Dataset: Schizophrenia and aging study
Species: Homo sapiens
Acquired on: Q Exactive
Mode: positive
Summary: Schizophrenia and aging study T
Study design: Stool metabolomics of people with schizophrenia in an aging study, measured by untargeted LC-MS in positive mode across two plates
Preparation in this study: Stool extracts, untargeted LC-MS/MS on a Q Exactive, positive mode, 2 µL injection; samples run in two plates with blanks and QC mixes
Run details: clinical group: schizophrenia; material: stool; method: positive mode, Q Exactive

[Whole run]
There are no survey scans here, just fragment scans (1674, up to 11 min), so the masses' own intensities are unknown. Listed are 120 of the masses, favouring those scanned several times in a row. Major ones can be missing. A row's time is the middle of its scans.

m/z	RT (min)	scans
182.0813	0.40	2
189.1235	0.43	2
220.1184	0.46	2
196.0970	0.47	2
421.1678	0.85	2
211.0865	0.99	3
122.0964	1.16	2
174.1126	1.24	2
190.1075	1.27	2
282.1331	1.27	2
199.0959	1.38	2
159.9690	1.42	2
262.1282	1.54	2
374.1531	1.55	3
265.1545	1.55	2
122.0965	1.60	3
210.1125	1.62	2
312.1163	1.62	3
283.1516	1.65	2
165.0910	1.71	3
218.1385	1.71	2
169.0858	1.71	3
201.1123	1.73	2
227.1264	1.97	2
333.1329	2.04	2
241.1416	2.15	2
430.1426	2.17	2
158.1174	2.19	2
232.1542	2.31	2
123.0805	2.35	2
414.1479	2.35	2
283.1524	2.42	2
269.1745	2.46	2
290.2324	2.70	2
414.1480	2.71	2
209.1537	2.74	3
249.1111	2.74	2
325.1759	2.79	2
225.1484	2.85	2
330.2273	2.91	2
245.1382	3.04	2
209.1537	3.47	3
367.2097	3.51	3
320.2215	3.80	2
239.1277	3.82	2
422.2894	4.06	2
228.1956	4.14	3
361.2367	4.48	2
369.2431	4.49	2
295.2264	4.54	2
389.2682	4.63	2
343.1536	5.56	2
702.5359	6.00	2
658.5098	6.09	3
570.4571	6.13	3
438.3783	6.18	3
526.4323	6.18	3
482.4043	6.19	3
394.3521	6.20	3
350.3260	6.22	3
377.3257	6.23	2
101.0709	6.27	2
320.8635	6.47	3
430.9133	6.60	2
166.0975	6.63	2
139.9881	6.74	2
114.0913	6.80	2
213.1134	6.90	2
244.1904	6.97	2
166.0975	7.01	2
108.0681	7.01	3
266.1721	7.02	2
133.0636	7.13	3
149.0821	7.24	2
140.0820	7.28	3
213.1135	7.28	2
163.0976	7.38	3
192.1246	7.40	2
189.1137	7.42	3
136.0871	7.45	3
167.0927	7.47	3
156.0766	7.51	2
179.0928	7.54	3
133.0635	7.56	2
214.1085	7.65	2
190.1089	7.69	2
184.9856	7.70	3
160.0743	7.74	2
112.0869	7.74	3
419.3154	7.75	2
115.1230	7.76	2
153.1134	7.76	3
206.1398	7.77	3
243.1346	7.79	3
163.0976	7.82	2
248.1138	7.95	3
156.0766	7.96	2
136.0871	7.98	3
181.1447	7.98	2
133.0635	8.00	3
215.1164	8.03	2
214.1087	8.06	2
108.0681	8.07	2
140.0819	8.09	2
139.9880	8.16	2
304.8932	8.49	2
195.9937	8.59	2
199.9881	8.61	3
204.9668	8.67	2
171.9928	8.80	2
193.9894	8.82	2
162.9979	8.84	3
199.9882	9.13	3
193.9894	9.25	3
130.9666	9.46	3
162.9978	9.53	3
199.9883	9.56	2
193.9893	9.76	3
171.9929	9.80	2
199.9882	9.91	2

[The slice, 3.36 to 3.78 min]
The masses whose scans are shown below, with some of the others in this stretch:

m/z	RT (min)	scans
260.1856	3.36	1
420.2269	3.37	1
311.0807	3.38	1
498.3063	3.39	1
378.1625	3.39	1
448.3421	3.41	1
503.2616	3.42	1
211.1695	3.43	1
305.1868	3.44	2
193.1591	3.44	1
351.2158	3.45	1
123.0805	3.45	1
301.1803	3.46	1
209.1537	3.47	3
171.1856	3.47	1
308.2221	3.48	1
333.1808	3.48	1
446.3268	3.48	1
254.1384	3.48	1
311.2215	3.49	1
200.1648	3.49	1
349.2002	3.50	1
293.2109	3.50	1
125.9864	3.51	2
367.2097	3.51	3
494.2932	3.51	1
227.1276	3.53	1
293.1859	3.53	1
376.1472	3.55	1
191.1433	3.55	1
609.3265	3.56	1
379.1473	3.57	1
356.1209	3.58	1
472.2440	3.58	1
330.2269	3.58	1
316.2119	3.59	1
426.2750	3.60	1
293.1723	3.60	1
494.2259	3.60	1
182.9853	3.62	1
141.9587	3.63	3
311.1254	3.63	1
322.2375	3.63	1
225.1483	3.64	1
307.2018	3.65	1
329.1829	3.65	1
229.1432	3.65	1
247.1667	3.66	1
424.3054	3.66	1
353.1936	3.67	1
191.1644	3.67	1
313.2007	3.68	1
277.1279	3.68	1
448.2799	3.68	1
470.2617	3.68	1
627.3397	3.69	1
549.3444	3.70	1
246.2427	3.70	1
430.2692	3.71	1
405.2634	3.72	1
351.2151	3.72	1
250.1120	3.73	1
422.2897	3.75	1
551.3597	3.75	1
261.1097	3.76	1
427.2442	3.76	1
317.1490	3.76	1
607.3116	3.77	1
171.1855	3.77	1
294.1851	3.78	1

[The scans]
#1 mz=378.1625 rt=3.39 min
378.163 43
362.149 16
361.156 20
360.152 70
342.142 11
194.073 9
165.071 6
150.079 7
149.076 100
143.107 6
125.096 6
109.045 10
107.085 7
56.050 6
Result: Formula C21H25ClFNO2, ion [M+H]+. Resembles Reduced haloperidol (OC(CCCN1CCC(O)(c2ccc(Cl)cc2)CC1)c1ccc(F)cc1) but not peak for peak; possibly an isomer.
Annotated peaks:
  109.045 C7H6F+
  149.076 C10H10F+
  165.071 C10H10FO+
  360.152 C21H24ClFNO+ (loss of H2O)
  378.163 C21H26ClFNO2+ precursor

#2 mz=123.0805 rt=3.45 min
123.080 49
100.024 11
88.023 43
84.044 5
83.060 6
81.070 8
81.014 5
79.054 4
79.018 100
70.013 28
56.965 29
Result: Likely formula C8H10O ([M+H]+, ion C8H11O+).

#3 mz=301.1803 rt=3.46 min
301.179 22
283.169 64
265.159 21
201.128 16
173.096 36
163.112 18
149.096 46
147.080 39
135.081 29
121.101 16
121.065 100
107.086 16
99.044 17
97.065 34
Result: Likely formula C19H24O3 ([M+H]+, ion C19H25O3+).
Possible structures for C19H24O3 [M+H]+ (probability):
  CC12C=CC(=O)C=C1CCC1C2C(O)CC2(C)C(=O)CCC12: 0.11
  CC12C=CC(=O)CC1=CC(O)C1C2CCC2(C)C(=O)CCC12: 0.04
  CC12C=CC(=O)C=C1CCC1C2CC(O)C2(C)C(=O)CCC12: 0.03
  14-Hydroxyandrosta-1,4-diene-3,17-dione, CC12C=CC(=O)C=C1CCC1C2CCC2(C)C(=O)CCC12O: 0.03
  something else: 0.79
Annotated peaks:
  97.065 C6H9O+
  99.044 C5H7O2+
  107.086 C8H11+ (loss of C11H14O3)
  121.065 C8H9O+ (loss of C11H16O2)
  121.101 C9H13+ (loss of C10H12O3)
  135.081 C9H11O+ (loss of C10H14O2)
  147.080 C10H11O+ (loss of C9H14O2)
  149.096 C10H13O+ (loss of C9H12O2)
  163.112 C11H15O+ (loss of C8H10O2)
  173.096 C12H13O+ (loss of C7H12O2)
  201.128 C14H17O+ (loss of C5H8O2)
  265.159 C19H21O+ (loss of 2 H2O)
  283.169 C19H23O2+ (loss of H2O)
  301.179 C19H25O3+ precursor

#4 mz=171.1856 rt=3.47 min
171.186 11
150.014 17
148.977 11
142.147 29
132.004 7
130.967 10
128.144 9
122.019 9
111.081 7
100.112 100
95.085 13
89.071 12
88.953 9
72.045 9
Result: Likely formula C10H22N2 ([M+H]+, ion C10H23N2+).
Possible structures for C10H22N2 [M+H]+ (probability):
  N,N,N',N'-tetraethylethene-1,2-diamine, CCN(C=CN(CC)CC)CC: 0.16
  something else: 0.84
Annotated peaks:
  100.112 C6H14N+ (loss of C4H9N)
  128.144 C8H18N+ (loss of C2H5N)
  171.186 C10H23N2+ precursor

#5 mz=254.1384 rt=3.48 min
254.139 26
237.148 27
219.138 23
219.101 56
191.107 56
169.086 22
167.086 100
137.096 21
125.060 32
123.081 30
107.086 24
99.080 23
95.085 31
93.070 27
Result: Likely formula C13H16O4 ([M+NH4]+, ion C13H20NO4+).
Possible structures for C13H16O4 [M+NH4]+ (probability):
  Ibuprofen carboxy acid, CC(Cc1ccc(C(C)C(=O)O)cc1)C(=O)O: 0.46
  something else: 0.54
Annotated peaks:
  93.070 C7H9+ (loss of C6H11NO4)
  95.085 C7H11+ (loss of C6H9NO4)
  99.080 C6H11O+ (loss of C7H9NO3)
  107.086 C8H11+ (loss of C5H9NO4)
  123.081 C8H11O+ (loss of C5H9NO3)
  125.060 C7H9O2+ (loss of C6H11NO2)
  137.096 C9H13O+ (loss of C4H7NO3)
  169.086 C9H13O3+ (loss of C4H7NO)
  191.107 C12H15O2+ (loss of CH5NO2)
  219.101 C13H15O3+ (loss of H2O + NH3)
  254.139 C13H20NO4+ precursor

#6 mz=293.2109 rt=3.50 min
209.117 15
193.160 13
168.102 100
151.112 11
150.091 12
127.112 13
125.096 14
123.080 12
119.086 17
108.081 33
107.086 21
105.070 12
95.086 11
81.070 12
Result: Likely formula C18H28O3 ([M+H]+, ion C18H29O3+).
Annotated peaks:
  81.070 C6H9+
  95.086 C7H11+ (loss of C11H18O3)
  105.070 C8H9+ (loss of C10H20O3)
  107.086 C8H11+ (loss of C10H18O3)
  119.086 C9H11+ (loss of C9H18O3)
  123.080 C8H11O+ (loss of C10H18O2)
  125.096 C8H13O+ (loss of C10H16O2)
  127.112 C8H15O+ (loss of C10H14O2)
  151.112 C10H15O+ (loss of C8H14O2)
  193.160 C13H21O+ (loss of C5H8O2)
  209.117 C12H17O3+ (loss of C6H12)

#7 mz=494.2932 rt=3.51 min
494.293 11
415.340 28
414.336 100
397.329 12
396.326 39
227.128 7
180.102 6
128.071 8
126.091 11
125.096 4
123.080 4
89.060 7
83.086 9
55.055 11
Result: Likely formula C27H43NO5S ([M+H]+, ion C27H44NO5S+).
Annotated peaks:
  55.055 C4H7+
  83.086 C6H11+
  123.080 C8H11O+
  125.096 C8H13O+
  126.091 C7H12NO+
  128.071 C6H10NO2+
  180.102 C10H14NO2+
  227.128 C12H19O4+
  396.326 C27H42NO+ (loss of H2O4S)
  414.336 C27H44NO2+ (loss of SO3)
  494.293 C27H44NO5S+ precursor

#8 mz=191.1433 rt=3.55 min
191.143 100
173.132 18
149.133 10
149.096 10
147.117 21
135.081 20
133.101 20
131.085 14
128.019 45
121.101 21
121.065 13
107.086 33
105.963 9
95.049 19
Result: Ion formula C13H19O+; adduct and structure open.
Possible structures (probability):
  4-[(E)-but-2-enylidene]-3,5,5-trimethylcyclohex-2-en-1-one, CC=CC=C1C(C)=CC(=O)CC1(C)C as [M+H]+: 0.06
  4-Oxo-.beta.-isodamascol, C=C(C)C(O)C1=C(C)C(=O)CCC1(C)C as [M+H-H2O]+: 0.04
  CC12C=CC(=O)CC1C(C)(C)C(O)CC2 as [M+H-H2O]+: 0.03
  something else: 0.87
Annotated peaks:
  95.049 C6H7O+ (loss of C7H12)
  107.086 C8H11+ (loss of C5H8O)
  121.065 C8H9O+ (loss of C5H10)
  121.101 C9H13+ (loss of C4H6O)
  131.085 C10H11+ (loss of C3H8O)
  133.101 C10H13+ (loss of C3H6O)
  135.081 C9H11O+ (loss of C4H8)
  147.117 C11H15+ (loss of C2H4O)
  149.096 C10H13O+ (loss of C3H6)
  149.133 C11H17+ (loss of C2H2O)
  173.132 C13H17+ (loss of H2O)
  191.143 C13H19O+ precursor

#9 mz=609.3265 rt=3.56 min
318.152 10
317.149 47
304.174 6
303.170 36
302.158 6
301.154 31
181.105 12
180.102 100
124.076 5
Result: Ion formula probably C33H45N4O7+. Likely class: Tetrapyrroles and derivatives.
Annotated peaks:
  124.076 C7H10NO+
  180.102 C10H14NO2+
  301.154 C17H21N2O3+
  303.170 C17H23N2O3+
  317.149 C17H21N2O4+

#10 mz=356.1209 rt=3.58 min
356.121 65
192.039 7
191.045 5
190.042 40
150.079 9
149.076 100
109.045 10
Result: Ion formula probably C21H20ClFNO+.
Annotated peaks:
  109.045 C7H6F+
  149.076 C10H10F+
  190.042 C11H9ClN+ (loss of C10H11FO)
  356.121 C21H20ClFNO+ precursor

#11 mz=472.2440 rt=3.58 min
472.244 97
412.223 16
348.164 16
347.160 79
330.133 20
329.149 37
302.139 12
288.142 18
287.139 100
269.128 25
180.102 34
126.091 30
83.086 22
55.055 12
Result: Likely formula C25H33N3O6 ([M+H]+, ion C25H34N3O6+). Likely class: Tetrapyrroles and derivatives.
Annotated peaks:
  55.055 C4H7+
  83.086 C6H11+
  126.091 C7H12NO+
  180.102 C10H14NO2+
  269.128 C16H17N2O2+
  287.139 C16H19N2O3+ (loss of C9H15NO3)
  302.139 C17H20NO4+ (loss of C8H14N2O2)
  329.149 C18H21N2O4+ (loss of C7H13NO2)
  330.133 C18H20NO5+ (loss of C7H14N2O)
  347.160 C18H23N2O5+ (loss of C7H11NO)
  412.223 C23H30N3O4+ (loss of C2H4O2)
  472.244 C25H34N3O6+ precursor

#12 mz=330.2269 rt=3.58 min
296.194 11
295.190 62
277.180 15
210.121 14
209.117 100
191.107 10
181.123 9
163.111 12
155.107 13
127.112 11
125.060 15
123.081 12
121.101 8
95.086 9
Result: Likely formula C17H28O5 ([M+NH4]+, ion C17H32NO5+).
Annotated peaks:
  95.086 C7H11+
  121.101 C9H13+
  123.081 C8H11O+
  125.060 C7H9O2+
  127.112 C8H15O+
  155.107 C9H15O2+ (loss of C8H17NO3)
  163.111 C11H15O+
  181.123 C11H17O2+ (loss of C6H15NO3)
  277.180 C17H25O3+ (loss of 2 H2O + NH3)
  295.190 C17H27O4+ (loss of H2O + NH3)

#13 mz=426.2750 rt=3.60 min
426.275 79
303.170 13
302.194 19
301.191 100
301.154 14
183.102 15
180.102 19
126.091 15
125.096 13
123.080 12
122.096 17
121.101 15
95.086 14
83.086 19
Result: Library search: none. Ranked ion formulas (unconfirmed): C25H36N3O3+ 0.75. Top candidate: [M+H]+ of C25H35N3O3. Assuming C25H36N3O3+: peaks explained: 303.170 C17H23N2O3+, 301.191 C18H25N2O2+, 301.154 C17H21N2O3+, 183.102 C10H15O3+, 180.102 C10H14NO2+, 126.091 C7H12NO+, 125.096 C8H13O+, 123.080 C8H11O+, 122.096 C8H12N+, 121.101 C9H13+, 95.086 C7H11+, 83.086 C6H11+.

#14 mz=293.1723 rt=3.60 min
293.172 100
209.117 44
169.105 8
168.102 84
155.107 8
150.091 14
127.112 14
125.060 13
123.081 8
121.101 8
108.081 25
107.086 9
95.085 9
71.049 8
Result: Ion formula probably C15H26NaO4+. This ion alone may not settle the call.

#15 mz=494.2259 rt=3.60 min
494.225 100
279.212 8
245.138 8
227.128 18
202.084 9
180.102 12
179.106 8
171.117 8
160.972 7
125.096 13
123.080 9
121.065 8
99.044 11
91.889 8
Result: Appears at about the same time as scan 11, and the two masses fit one molecule, C25H33N3O6, as [M+H]+ there and [M+Na]+ here. The ion is then C25H33N3NaO6+.
Annotated peaks:
  99.044 C5H7O2+
  121.065 C8H9O+
  123.080 C8H11O+
  125.096 C8H13O+
  171.117 C13H15+
  179.106 C11H15O2+
  180.102 C10H14NO2+
  202.084 C10H13NNaO2+
  227.128 C12H19O4+
  245.138 C12H21O5+
  494.225 C25H33N3NaO6+ precursor

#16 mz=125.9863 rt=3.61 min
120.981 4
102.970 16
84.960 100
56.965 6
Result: Likely calcium adduct ion: CaC3H4NO2+.

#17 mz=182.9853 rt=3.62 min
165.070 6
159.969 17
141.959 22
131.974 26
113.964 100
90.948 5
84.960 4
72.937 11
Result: Reads as inorganic or metal-containing ion.

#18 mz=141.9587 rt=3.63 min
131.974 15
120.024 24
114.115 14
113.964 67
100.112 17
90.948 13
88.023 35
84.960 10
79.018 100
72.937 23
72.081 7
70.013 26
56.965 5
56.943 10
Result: Likely iron adduct ion: FeC3H4NO2+. This scan alone may not settle the call.

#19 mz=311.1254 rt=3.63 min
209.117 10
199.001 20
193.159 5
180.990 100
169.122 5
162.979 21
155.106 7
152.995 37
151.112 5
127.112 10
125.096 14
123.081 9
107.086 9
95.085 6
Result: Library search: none. Ranked ion formulas (unconfirmed): C12H24O7P+ 0.68. Top candidate: [M+H]+ of C12H23O7P. Assuming C12H24O7P+: assigned ions: 209.117 C12H17O3+, 199.001 C4H8O7P+, 180.990 C4H6O6P+, 169.122 C10H17O2+, 162.979 C4H4O5P+, 155.106 C9H15O2+, 152.995 C3H6O5P+, 151.112 C10H15O+, 127.112 C8H15O+, 125.096 C8H13O+, 123.081 C8H11O+, 107.086 C8H11+, 95.085 C7H11+.

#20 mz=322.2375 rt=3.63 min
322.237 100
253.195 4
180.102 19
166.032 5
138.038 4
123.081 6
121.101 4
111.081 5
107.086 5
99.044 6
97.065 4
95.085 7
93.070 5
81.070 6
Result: Ion formula probably C19H32NO3+.
Annotated peaks:
  81.070 C6H9+
  93.070 C7H9+
  95.085 C7H11+
  97.065 C6H9O+
  99.044 C5H7O2+
  107.086 C8H11+
  111.081 C7H11O+
  121.101 C9H13+
  123.081 C8H11O+ (loss of C11H21NO2)
  180.102 C10H14NO2+ (loss of C9H18O)
  322.237 C19H32NO3+ precursor

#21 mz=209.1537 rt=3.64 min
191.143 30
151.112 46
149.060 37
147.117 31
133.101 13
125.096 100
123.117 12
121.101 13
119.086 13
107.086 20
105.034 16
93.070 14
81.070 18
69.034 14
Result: Likely formula C13H20O2 ([M+H]+, ion C13H21O2+).
Possible structures for C13H20O2 [M+H]+ (probability):
  CC(=O)C=CC12OC1(C)CCCC2(C)C: 0.21
  3,5,5-trimethyl-4-(3-oxobutyl)cyclohex-2-en-1-one, CC(=O)CCC1C(C)=CC(=O)CC1(C)C: 0.09
  something else: 0.70
Annotated peaks:
  69.034 C4H5O+ (loss of C9H16O)
  81.070 C6H9+ (loss of C7H12O2)
  93.070 C7H9+ (loss of C6H12O2)
  105.034 C7H5O+
  107.086 C8H11+ (loss of C5H10O2)
  119.086 C9H11+ (loss of C4H10O2)
  121.101 C9H13+ (loss of C4H8O2)
  123.117 C9H15+ (loss of C4H6O2)
  125.096 C8H13O+ (loss of C5H8O)
  133.101 C10H13+ (loss of C3H8O2)
  147.117 C11H15+ (loss of C2H6O2)
  151.112 C10H15O+ (loss of C3H6O)
  191.143 C13H19O+ (loss of H2O)

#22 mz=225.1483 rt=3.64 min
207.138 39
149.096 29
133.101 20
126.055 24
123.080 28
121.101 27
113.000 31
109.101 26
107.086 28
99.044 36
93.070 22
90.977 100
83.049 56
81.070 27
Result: Ion formula probably C13H21O3+. This ion alone may not settle the call.
Annotated peaks:
  81.070 C6H9+ (loss of C7H12O3)
  83.049 C5H7O+ (loss of C8H14O2)
  93.070 C7H9+ (loss of C6H12O3)
  99.044 C5H7O2+ (loss of C8H14O)
  107.086 C8H11+ (loss of C5H10O3)
  109.101 C8H13+ (loss of C5H8O3)
  121.101 C9H13+ (loss of C4H8O3)
  123.080 C8H11O+ (loss of C5H10O2)
  133.101 C10H13+ (loss of C3H8O3)
  149.096 C10H13O+ (loss of C3H8O2)
  207.138 C13H19O2+ (loss of H2O)

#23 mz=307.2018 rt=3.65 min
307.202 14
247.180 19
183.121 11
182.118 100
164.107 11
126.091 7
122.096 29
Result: Ion formula probably C17H27N2O3+.
Annotated peaks:
  122.096 C8H12N+ (loss of C9H15NO3)
  126.091 C7H12NO+ (loss of C10H15NO2)
  164.107 C10H14NO+ (loss of C7H13NO2)
  182.118 C10H16NO2+ (loss of C7H11NO)
  247.180 C15H23N2O+ (loss of C2H4O2)
  307.202 C17H27N2O3+ precursor

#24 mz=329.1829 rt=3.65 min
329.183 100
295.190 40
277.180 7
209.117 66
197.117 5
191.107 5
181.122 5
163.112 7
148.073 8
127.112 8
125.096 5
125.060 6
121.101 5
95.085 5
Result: Ion formula probably C17H26N2NaO3+. This scan alone may not settle the call.
Annotated peaks:
  95.085 C7H11+
  121.101 C9H13+
  125.060 C7H9O2+
  125.096 C8H13O+
  127.112 C8H15O+
  148.073 C7H11NNaO+ (loss of C10H15NO2)
  163.112 C11H15O+ (loss of C6H11N2NaO2)
  181.122 C11H17O2+ (loss of C6H9N2NaO)
  191.107 C12H15O2+ (loss of C5H11N2NaO)
  197.117 C11H17O3+ (loss of C6H9N2Na)
  209.117 C12H17O3+ (loss of C5H9N2Na)
  277.180 C17H25O3+ (loss of HN2Na)
  329.183 C17H26N2NaO3+ precursor

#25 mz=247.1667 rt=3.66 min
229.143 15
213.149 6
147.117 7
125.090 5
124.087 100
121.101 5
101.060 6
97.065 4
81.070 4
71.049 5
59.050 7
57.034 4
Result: Ion formula probably C12H19N6+. This scan alone may not settle the call.
Annotated peaks:
  81.070 C6H9+ (loss of C6H10N6)
  124.087 C6H10N3+ (loss of C6H9N3)

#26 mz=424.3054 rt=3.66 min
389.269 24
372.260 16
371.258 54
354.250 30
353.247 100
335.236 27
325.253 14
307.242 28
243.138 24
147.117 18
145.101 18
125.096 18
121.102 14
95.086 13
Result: [M+NH4]+ of C24H38O5, probably 3-alpha-7-beta-12-keto, CC(CCC(=O)O)C1CCC2C3C(O)CC4CC(O)CCC4(C)C3CC(=O)C12C. Likely class: Steroids and steroid derivatives.
Possible structures for C24H38O5 [M+NH4]+ (probability):
  3-alpha-7-beta-12-keto, CC(CCC(=O)O)C1CCC2C3C(O)CC4CC(O)CCC4(C)C3CC(=O)C12C: 0.76
  CC(CCC(=O)O)C1CC(=O)C2C3CCC4CC(O)CCC4(C)C3CC(O)C12C: 0.03
  something else: 0.21
Annotated peaks:
  95.086 C7H11+
  121.102 C9H13+
  125.096 C8H13O+
  145.101 C11H13+
  147.117 C11H15+
  307.242 C23H31+
  325.253 C23H33O+
  335.236 C24H31O+
  353.247 C24H33O2+
  371.258 C24H35O3+ (loss of 2 H2O + NH3)
  389.269 C24H37O4+ (loss of H2O + NH3)

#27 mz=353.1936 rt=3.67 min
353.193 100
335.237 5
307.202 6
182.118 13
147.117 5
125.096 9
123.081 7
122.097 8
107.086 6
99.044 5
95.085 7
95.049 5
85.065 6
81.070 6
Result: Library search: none. No formula scored well. By mass alone: 147.117 C11H15+, 125.096 C8H13O+, 123.081 C8H11O+, 122.097 C8H12N+, 107.086 C8H11+, 99.044 C5H7O2+, 95.085 C7H11+, 95.049 C6H7O+, 85.065 C5H9O+, 81.070 C6H9+.

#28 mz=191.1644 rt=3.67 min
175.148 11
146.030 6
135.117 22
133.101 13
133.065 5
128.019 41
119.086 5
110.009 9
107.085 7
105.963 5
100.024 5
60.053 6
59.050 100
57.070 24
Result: Likely formula C10H22O3 ([M+H]+, ion C10H23O3+).
Possible structures for C10H22O3 [M+H]+ (probability):
  1-(1-butoxypropan-2-yloxy)propan-2-ol, CCCCOCC(C)OCC(C)O: 0.17
  something else: 0.83
Annotated peaks:
  57.070 C4H9+ (loss of C6H14O3)
  59.050 C3H7O+ (loss of C7H16O2)
  107.085 C8H11+

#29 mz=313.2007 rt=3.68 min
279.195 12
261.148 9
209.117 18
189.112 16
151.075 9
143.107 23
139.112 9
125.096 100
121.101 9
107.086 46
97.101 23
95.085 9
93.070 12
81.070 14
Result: Ion formula probably C17H29O5+.
Annotated peaks:
  81.070 C6H9+
  93.070 C7H9+
  95.085 C7H11+
  97.101 C7H13+
  107.086 C8H11+
  121.101 C9H13+ (loss of C8H16O5)
  125.096 C8H13O+ (loss of C9H16O4)
  139.112 C9H15O+ (loss of C8H14O4)
  143.107 C8H15O2+ (loss of C9H14O3)
  151.075 C9H11O2+ (loss of C8H18O3)
  189.112 C9H17O4+ (loss of C8H12O)
  209.117 C12H17O3+ (loss of C5H12O2)
  261.148 C16H21O3+

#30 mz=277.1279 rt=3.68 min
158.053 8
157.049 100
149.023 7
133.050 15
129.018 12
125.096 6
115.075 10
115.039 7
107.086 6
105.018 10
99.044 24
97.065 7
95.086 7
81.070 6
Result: [M+H]+ of C12H20O7; probably Triethyl citrate, CCOC(=O)CC(O)(CC(=O)OCC)C(=O)OCC or a near isomer.
Possible structures for C12H20O7 [M+H]+ (probability):
  Triethyl citrate, CCOC(=O)CC(O)(CC(=O)OCC)C(=O)OCC: 0.36
  something else: 0.64
Annotated peaks:
  81.070 C6H9+ (loss of C6H12O7)
  95.086 C7H11+ (loss of C5H10O7)
  97.065 C6H9O+ (loss of C6H12O6)
  99.044 C5H7O2+ (loss of C7H14O5)
  105.018 C3H5O4+ (loss of C9H16O3)
  107.086 C8H11+ (loss of C4H10O7)
  115.039 C5H7O3+ (loss of C7H14O4)
  115.075 C6H11O2+ (loss of C6H10O5)
  125.096 C8H13O+ (loss of C4H8O6)
  129.018 C5H5O4+ (loss of C7H16O3)
  133.050 C5H9O4+ (loss of C7H12O3)
  149.023 C8H5O3+
  157.049 C7H9O4+ (loss of C5H12O3)

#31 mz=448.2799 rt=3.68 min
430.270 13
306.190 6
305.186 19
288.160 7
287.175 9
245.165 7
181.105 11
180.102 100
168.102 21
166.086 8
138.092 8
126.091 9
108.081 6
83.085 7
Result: Ion formula probably C24H38N3O5+.
Annotated peaks:
  83.085 C6H11+
  108.081 C7H10N+
  126.091 C7H12NO+
  138.092 C8H12NO+
  166.086 C9H12NO2+
  168.102 C9H14NO2+
  180.102 C10H14NO2+
  245.165 C15H21N2O+
  287.175 C17H23N2O2+ (loss of C7H15NO3)
  288.160 C17H22NO3+ (loss of C7H16N2O2)
  305.186 C17H25N2O3+ (loss of C7H13NO2)
  430.270 C24H36N3O4+ (loss of H2O)

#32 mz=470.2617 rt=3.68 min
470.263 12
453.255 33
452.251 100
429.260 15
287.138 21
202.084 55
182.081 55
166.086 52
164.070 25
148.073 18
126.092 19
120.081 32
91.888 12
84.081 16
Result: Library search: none. Ranked ion formulas (unconfirmed): C24H37N3NaO5+ 0.33. Neutral losses: H2O to 452.251. By mass alone: 126.092 C7H12NO+, 120.081 C8H10N+, 84.081 C5H10N+.

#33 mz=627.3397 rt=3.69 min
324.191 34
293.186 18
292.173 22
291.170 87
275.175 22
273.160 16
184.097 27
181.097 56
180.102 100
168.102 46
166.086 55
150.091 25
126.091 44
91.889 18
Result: Likely formula C33H46N4O8 ([M+H]+, ion C33H47N4O8+). Likely class: Tetrapyrroles and derivatives. This scan alone may not settle the call.
Annotated peaks:
  126.091 C7H12NO+
  150.091 C9H12NO+
  166.086 C9H12NO2+
  168.102 C9H14NO2+
  180.102 C10H14NO2+
  181.097 C9H13N2O2+
  184.097 C9H14NO3+
  273.160 C16H21N2O2+
  275.175 C16H23N2O2+
  291.170 C16H23N2O3+
  293.186 C16H25N2O3+
  324.191 C16H26N3O4+

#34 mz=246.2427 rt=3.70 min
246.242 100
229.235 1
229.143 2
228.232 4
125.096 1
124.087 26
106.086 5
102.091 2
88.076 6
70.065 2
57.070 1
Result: Ion formula C14H32NO2+; adduct and structure open.

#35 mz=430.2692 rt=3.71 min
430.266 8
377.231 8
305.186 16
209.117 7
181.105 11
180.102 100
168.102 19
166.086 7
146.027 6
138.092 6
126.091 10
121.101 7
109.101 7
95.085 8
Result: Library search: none. Ranked ion formulas (unconfirmed): C24H36N3O4+ 0.40. By mass alone: 168.102 C9H14NO2+, 166.086 C9H12NO2+, 138.092 C8H12NO+, 126.091 C7H12NO+, 121.101 C9H13+, 109.101 C8H13+, 95.085 C7H11+.

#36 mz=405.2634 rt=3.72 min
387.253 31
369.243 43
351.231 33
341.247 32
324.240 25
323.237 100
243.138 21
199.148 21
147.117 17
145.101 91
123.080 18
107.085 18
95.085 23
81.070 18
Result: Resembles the [M+H]+ spectrum of 12-Ketolithocholic acid (CC(CCC(=O)O)C1CCC2C3CCC4CC(O)CCC4(C)C3CC(=O)C12C, m/z 391.2843); the precursor differs by +O -H2. (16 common, 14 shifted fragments) Ion C24H37O5+, neutral C24H36O5. The link is tentative.
Annotated peaks:
  81.070 C6H9+
  95.085 C7H11+
  107.085 C8H11+
  123.080 C8H11O+
  145.101 C11H13+
  147.117 C11H15+
  199.148 C15H19+
  243.138 C16H19O2+ (loss of C8H18O3)
  323.237 C23H31O+
  341.247 C23H33O2+ (loss of CH2O2 + H2O)
  351.231 C24H31O2+ (loss of 3 H2O)
  369.243 C24H33O3+ (loss of 2 H2O)
  387.253 C24H35O4+ (loss of H2O)

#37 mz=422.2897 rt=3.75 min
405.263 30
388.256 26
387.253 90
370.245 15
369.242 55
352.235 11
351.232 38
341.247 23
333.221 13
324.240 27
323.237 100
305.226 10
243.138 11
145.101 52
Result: Comes out with scan 36, and the two masses fit one molecule, C24H36O5, as [M+H]+ there and [M+NH4]+ here. Tentatively 3a-7,12-diketo-cholanic-acid, CC(CCC(=O)O)C1CCC2C3C(=O)CC4CC(O)CCC4(C)C3CC(=O)C12C or a related isomer (C24H36O5, [M+NH4]+). Likely class: Steroids and steroid derivatives.
Possible structures for C24H36O5 [M+NH4]+ (probability):
  3a-7,12-diketo-cholanic-acid, CC(CCC(=O)O)C1CCC2C3C(=O)CC4CC(O)CCC4(C)C3CC(=O)C12C: 0.34
  3alpha-Hydroxy-1,7-dioxo-5beta-cholan-24-oic Acid, CC(CCC(=O)O)C1CCC2C3C(=O)CC4CC(O)CC(=O)C4(C)C3CCC12C: 0.05
  CC(CCC(=O)O)C1CCC2C3CC(=O)C4CC(=O)CCC4(C)C3CC(O)C12C: 0.03
  something else: 0.58
Annotated peaks:
  145.101 C11H13+
  305.226 C23H29+
  323.237 C23H31O+
  333.221 C24H29O+
  341.247 C23H33O2+
  351.232 C24H31O2+
  369.242 C24H33O3+ (loss of 2 H2O + NH3)
  387.253 C24H35O4+ (loss of H2O + NH3)
  405.263 C24H37O5+ (loss of NH3)

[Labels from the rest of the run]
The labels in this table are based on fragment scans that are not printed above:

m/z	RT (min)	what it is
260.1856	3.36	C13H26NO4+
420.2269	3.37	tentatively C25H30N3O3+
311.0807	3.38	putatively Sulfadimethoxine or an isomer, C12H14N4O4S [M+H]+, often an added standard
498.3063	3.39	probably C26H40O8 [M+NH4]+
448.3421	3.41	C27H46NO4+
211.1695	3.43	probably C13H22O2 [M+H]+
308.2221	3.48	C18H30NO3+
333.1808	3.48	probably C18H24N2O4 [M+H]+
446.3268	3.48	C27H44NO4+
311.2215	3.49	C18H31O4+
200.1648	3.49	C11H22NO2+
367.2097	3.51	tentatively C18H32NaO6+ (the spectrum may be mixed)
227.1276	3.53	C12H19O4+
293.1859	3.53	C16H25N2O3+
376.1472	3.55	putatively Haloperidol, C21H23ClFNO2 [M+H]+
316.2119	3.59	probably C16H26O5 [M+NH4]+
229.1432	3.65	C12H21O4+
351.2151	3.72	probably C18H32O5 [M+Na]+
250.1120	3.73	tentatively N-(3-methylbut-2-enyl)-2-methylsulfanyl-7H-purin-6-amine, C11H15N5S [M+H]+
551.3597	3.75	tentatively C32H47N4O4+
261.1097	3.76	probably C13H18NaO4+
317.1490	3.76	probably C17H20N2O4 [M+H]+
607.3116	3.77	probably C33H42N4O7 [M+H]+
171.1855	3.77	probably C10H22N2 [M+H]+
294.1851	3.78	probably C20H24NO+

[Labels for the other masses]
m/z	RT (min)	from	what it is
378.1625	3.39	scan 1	tentatively Reduced haloperidol or an isomer, C21H25ClFNO2 [M+H]+
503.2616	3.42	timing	probably [M+Na]+ of the molecule that gives 498.3063 (C26H40O8)
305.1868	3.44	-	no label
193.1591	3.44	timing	probably [M+H-H2O]+ of the molecule that gives 211.1695 (C13H22O2)
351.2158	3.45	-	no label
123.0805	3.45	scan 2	probably C8H10O [M+H]+
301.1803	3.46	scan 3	probably C19H24O3 [M+H]+
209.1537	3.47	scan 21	probably C13H20O2 [M+H]+
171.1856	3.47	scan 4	probably C10H22N2 [M+H]+
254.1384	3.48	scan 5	probably C13H16O4 [M+NH4]+
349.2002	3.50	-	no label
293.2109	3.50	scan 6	probably C18H28O3 [M+H]+
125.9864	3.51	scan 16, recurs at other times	probably a calcium adduct ion (perhaps background, or a peak's tail)
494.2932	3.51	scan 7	probably C27H43NO5S [M+H]+
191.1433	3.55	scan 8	C13H19O+
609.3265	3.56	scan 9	tentatively C33H45N4O7+
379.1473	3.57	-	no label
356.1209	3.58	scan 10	tentatively C21H20ClFNO+
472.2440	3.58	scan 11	probably C25H33N3O6 [M+H]+
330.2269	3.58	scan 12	probably C17H28O5 [M+NH4]+
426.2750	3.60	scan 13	no label
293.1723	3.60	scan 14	tentatively C15H26NaO4+
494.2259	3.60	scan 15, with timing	probably [M+Na]+ of the molecule that gives 472.2440 (C25H33N3O6)
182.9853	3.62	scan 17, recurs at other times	probably an inorganic or metal-containing ion (perhaps background, or a peak's tail)
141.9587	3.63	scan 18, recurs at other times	probably an iron adduct ion (perhaps background, or a peak's tail)
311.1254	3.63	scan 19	no label
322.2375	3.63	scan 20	tentatively C19H32NO3+
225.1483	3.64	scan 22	tentatively C13H21O3+
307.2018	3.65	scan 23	tentatively C17H27N2O3+
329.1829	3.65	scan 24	tentatively C17H26N2NaO3+
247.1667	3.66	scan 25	tentatively C12H19N6+
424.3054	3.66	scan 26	likely 3-alpha-7-beta-12-keto, C24H38O5 [M+NH4]+
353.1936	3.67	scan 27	no label
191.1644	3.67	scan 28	probably C10H22O3 [M+H]+
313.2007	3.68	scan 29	tentatively C17H29O5+
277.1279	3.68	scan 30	likely Triethyl citrate or an isomer, C12H20O7 [M+H]+, usually a lab contaminant
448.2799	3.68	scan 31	tentatively C24H38N3O5+
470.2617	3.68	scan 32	no label
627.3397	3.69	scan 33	probably C33H46N4O8 [M+H]+
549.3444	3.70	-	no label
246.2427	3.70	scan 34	probably C14H32NO2+
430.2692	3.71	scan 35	no label
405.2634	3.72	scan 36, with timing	probably [M+H]+ of the molecule that gives 422.2897 (tentatively 3a-7,12-diketo-cholanic-acid or an isomer)
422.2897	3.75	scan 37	tentatively 3a-7,12-diketo-cholanic-acid or an isomer, C24H36O5 [M+NH4]+
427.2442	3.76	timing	probably [M+Na]+ of the molecule that gives 422.2897 (tentatively 3a-7,12-diketo-cholanic-acid or an isomer)

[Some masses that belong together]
- At 3.39 min, 2 masses probably come from one molecule, C26H40O8: 498.3063 [M+NH4]+ and 503.2616 [M+Na]+.
- At 3.43 min, 2 masses probably come from one molecule, C13H22O2: 211.1695 [M+H]+ and 193.1591 [M+H-H2O]+.
- At 3.58 min, 2 masses probably come from one molecule, C25H33N3O6: 472.2440 [M+H]+ and 494.2259 [M+Na]+.
- At 3.75 min, 3 masses probably come from one molecule, tentatively 3a-7,12-diketo-cholanic-acid or an isomer (C24H36O5): 422.2897 [M+NH4]+, 405.2634 [M+H]+ and 427.2442 [M+Na]+.